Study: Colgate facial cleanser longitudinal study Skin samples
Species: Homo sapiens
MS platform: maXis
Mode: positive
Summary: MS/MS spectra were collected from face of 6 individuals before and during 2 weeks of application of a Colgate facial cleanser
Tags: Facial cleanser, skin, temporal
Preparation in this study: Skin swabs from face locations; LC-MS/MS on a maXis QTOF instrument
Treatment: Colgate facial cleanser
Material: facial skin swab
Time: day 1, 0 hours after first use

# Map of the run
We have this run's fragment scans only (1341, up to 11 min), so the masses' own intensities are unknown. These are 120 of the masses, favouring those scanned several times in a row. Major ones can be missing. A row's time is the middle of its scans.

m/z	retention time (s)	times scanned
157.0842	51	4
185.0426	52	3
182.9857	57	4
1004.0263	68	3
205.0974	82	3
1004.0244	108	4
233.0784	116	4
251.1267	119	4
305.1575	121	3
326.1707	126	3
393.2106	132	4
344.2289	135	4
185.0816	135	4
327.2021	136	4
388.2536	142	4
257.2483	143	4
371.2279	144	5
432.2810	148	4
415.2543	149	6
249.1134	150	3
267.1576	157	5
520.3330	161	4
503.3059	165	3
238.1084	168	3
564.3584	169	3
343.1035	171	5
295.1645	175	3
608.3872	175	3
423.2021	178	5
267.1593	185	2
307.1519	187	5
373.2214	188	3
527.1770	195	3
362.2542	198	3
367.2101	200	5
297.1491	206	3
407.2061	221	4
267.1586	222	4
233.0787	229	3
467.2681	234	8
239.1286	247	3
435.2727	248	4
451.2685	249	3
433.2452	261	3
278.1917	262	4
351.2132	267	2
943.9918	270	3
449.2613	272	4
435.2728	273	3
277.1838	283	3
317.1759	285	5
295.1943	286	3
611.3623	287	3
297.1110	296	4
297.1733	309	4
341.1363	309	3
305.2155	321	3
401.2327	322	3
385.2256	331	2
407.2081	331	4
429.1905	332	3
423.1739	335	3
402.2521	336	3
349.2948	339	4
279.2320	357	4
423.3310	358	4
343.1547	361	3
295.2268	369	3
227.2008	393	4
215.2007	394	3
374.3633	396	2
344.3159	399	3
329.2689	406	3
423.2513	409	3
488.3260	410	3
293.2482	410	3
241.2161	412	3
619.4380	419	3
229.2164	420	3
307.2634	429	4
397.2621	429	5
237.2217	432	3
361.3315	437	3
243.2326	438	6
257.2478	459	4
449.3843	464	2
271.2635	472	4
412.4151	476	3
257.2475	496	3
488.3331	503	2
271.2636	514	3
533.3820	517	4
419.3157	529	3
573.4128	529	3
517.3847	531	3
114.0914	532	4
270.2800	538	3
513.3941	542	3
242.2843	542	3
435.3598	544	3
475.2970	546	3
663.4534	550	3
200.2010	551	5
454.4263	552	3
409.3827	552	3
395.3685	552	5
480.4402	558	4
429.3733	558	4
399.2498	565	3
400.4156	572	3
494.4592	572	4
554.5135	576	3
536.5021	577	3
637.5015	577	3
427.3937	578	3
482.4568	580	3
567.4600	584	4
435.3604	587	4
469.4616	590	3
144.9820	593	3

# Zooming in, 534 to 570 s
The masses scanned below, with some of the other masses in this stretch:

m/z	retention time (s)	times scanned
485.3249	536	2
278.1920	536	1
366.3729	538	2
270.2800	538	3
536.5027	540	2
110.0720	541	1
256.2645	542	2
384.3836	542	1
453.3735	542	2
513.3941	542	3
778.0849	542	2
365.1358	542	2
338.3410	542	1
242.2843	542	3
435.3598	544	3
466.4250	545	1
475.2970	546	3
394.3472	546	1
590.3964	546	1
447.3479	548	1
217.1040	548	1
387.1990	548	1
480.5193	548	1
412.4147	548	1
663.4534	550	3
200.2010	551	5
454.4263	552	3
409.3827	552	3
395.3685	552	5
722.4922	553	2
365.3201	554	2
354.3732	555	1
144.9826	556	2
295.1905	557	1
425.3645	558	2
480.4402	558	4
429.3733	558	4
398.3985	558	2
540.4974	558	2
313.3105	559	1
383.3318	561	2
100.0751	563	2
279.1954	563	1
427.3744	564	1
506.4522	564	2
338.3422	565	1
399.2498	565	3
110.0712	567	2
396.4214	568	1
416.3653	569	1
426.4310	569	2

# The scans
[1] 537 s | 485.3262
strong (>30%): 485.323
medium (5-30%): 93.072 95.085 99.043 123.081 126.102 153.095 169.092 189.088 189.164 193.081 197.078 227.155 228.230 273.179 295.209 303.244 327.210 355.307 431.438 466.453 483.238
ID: Tentative composition C30H45O5+. The call may need more than this one scan.

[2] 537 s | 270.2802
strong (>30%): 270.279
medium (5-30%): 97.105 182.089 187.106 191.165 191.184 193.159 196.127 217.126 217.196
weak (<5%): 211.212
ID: Tentative composition C17H36NO+. This scan alone may not settle the call.

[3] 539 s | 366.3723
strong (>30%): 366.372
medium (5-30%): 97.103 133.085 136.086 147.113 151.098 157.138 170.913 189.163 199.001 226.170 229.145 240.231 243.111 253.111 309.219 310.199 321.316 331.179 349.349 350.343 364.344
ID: Tentative composition C24H48NO+.

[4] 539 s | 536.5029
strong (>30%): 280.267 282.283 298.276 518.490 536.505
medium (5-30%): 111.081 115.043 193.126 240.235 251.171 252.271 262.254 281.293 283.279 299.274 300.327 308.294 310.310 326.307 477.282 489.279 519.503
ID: Tentative composition C34H66NO3+.

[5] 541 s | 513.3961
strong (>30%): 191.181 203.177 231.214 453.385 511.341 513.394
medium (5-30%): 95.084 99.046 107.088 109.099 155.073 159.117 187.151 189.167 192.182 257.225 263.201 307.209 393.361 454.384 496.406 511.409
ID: Composition C33H53O4+; not identified further. This scan alone may not settle the call. Much of the strong signal is not assigned to this ion.

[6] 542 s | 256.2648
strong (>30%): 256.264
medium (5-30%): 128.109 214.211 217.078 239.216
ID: Tentative composition C16H34NO+. This scan alone may not settle the call.

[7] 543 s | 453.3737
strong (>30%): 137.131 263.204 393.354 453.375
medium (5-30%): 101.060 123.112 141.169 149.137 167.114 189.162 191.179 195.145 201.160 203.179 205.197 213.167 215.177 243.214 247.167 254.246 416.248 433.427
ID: Composition C31H49O2+; not identified further. This scan alone may not settle the call. Much of the strong signal is not assigned to this ion.

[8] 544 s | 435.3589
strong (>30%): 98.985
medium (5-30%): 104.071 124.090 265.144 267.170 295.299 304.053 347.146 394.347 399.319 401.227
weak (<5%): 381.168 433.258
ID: Ion C24H52O4P+, likely [M+H]+ of C24H51O4P; structure open. Confidence 0.78. Class: Organic phosphoric acids and derivatives.
Peaks: 98.985: H4O4P+; 267.170: C12H28O4P+; 295.299: C20H39O+
Chance of each structure for C24H51O4P [M+H]+: 0.43 Tris(2-ethylhexyl)phosphate, CCCCC(CC)COP(=O)(OCC(CC)CCCC)OCC(CC)CCCC; 0.05 didodecyl hydrogen phosphate, CCCCCCCCCCCCOP(=O)(O)OCCCCCCCCCCCC; 0.04 trioctyl phosphate, CCCCCCCCOP(=O)(OCCCCCCCC)OCCCCCCCC; 0.48 not listed

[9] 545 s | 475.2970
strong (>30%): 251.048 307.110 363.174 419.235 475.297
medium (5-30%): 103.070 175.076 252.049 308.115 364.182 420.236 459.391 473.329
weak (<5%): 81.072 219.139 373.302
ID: Ion C28H44O4P+, likely [M+H]+ of C28H43O4P; structure open. Confidence 0.87. Class: Organic phosphoric acids and derivatives.
Peaks: 307.110: C16H20O4P+; 363.174: C20H28O4P+; 419.235: C24H36O4P+; 475.297: precursor

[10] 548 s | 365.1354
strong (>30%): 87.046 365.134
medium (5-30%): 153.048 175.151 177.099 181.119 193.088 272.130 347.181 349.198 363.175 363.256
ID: Tentative composition C20H22NaO5+. This scan alone may not settle the call. Much of the strong signal is not assigned to this ion.

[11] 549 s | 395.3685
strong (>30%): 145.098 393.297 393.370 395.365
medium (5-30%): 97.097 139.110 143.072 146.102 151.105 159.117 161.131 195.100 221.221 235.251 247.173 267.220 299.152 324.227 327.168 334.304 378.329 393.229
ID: Tentative composition C29H47+. This scan alone may not settle the call. Much of the strong signal is not assigned to this ion.

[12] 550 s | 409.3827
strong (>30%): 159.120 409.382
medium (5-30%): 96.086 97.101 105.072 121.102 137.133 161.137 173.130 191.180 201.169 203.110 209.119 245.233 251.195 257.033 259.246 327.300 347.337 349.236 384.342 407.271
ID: Composition C30H49+; not identified further. This scan alone may not settle the call. Much of the strong signal is not assigned to this ion.

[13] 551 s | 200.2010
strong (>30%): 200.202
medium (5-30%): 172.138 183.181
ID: Composition C12H26NO+; not identified further. This scan alone may not settle the call.

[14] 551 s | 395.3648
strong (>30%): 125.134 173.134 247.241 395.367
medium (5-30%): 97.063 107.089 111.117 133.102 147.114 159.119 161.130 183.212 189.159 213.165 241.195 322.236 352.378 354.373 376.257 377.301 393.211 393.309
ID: Tentative composition C29H47+. This scan alone may not settle the call. Much of the strong signal is not assigned to this ion.

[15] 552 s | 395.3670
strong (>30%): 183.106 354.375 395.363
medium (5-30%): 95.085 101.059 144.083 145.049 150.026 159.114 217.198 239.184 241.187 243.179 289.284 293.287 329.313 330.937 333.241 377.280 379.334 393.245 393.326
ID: Tentative composition C29H47+. This scan alone may not settle the call. Much of the strong signal is not assigned to this ion.

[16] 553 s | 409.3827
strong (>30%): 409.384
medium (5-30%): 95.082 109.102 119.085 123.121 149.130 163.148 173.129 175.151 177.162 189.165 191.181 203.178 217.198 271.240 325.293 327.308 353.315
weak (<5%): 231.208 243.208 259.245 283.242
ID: Tentative composition C30H49+.

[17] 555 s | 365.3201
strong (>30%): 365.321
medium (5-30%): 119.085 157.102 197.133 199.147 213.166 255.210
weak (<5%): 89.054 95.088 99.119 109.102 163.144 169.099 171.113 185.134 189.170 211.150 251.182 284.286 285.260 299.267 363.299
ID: Tentative composition C27H41+. This scan alone may not settle the call.

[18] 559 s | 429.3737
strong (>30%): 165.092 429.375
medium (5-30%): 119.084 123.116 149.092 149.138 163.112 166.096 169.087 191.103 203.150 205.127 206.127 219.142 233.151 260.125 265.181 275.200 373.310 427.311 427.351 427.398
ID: Tentative composition C29H49O2+.

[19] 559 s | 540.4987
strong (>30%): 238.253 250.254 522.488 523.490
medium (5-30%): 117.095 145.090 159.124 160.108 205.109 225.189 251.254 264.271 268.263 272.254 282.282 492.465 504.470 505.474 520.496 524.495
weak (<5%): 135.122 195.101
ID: Composition C33H66NO4+; not identified further. This scan alone may not settle the call. Confidence 0.98.
Peaks: 195.101: C11H15O3+; 238.253: C16H32N+; 250.254: C17H32N+; 268.263: C17H34NO+; 522.488: C33H64NO3+

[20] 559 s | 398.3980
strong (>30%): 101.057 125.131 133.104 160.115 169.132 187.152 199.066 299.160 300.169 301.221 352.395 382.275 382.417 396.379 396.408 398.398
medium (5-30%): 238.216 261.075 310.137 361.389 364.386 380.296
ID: Tentative composition C25H52NO2+. This scan alone may not settle the call. Much of the strong signal is not assigned to this ion.

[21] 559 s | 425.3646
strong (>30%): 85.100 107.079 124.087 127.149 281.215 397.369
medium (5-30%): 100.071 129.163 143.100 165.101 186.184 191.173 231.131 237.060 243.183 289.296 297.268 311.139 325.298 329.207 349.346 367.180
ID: Tentative composition C26H49O4+. This scan alone may not settle the call. Much of the strong signal is not assigned to this ion.

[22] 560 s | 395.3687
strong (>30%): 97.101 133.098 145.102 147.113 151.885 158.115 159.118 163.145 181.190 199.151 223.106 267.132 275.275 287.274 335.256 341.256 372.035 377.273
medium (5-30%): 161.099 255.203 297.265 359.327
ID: By mass alone: 159.118 C12H15+, 145.102 C11H13+, 97.101 C7H13+.

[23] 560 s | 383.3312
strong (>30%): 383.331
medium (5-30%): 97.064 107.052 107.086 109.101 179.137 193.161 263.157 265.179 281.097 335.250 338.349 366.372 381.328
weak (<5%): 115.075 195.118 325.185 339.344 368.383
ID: Tentative composition C27H43O+. The call may need more than this one scan.

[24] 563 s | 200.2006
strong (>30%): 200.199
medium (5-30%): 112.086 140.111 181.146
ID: Composition C12H26NO+; not identified further.

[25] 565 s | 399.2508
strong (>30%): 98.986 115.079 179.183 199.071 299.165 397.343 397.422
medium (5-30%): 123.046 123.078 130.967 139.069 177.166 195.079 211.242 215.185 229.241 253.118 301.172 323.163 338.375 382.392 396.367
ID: Composition C18H40O7P+; not identified further. This scan alone may not settle the call. Much of the strong signal is not assigned to this ion.

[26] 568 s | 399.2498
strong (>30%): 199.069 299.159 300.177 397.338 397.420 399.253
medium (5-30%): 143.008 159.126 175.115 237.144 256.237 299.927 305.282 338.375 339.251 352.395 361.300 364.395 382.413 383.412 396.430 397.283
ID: [M+H]+ of C18H39O7P; a weak lead is Tri(butoxyethyl)phosphate, CCCCOCCOP(=O)(OCCOCCCC)OCCOCCCC or something close to it. Much of the strong signal is not assigned to this ion.

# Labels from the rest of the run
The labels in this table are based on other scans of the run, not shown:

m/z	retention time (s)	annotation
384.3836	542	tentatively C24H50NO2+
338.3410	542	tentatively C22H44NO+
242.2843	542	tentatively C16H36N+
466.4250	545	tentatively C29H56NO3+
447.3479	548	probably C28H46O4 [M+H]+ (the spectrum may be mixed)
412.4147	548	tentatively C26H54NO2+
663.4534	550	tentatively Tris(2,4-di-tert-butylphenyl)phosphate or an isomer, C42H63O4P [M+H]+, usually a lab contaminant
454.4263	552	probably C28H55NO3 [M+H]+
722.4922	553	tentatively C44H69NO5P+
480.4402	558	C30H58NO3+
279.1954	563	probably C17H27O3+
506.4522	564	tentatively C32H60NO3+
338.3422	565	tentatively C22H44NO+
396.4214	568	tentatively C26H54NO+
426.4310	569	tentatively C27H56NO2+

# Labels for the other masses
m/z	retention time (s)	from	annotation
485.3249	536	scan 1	tentatively C30H45O5+
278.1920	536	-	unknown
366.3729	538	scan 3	tentatively C24H48NO+
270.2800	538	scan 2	tentatively C17H36NO+
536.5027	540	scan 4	tentatively C34H66NO3+
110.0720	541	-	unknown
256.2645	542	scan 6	tentatively C16H34NO+
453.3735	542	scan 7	probably C31H49O2+ (the spectrum may be mixed)
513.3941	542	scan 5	probably C33H53O4+ (the spectrum may be mixed)
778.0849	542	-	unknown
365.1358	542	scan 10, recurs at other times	tentatively C20H22NaO5+ (the spectrum may be mixed) (perhaps background, or a peak's tail)
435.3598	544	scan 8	probably C24H51O4P [M+H]+
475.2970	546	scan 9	probably C28H43O4P [M+H]+
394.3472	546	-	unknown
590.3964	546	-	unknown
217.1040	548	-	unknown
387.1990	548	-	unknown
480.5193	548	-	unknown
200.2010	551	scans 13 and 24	probably C12H26NO+
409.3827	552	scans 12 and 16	probably C30H49+ (the spectrum may be mixed)
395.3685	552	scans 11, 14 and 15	tentatively C29H47+ (the spectrum may be mixed)
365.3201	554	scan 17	tentatively C27H41+
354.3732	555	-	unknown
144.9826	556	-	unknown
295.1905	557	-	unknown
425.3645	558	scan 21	tentatively C26H49O4+ (the spectrum may be mixed)
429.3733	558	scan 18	tentatively C29H49O2+
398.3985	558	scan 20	tentatively C25H52NO2+ (the spectrum may be mixed)
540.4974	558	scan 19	probably C33H66NO4+
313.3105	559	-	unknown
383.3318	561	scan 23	tentatively C27H43O+
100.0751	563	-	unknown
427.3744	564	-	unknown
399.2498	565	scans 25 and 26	tentatively Tri(butoxyethyl)phosphate or an isomer, C18H39O7P [M+H]+ (the spectrum may be mixed), usually a lab contaminant
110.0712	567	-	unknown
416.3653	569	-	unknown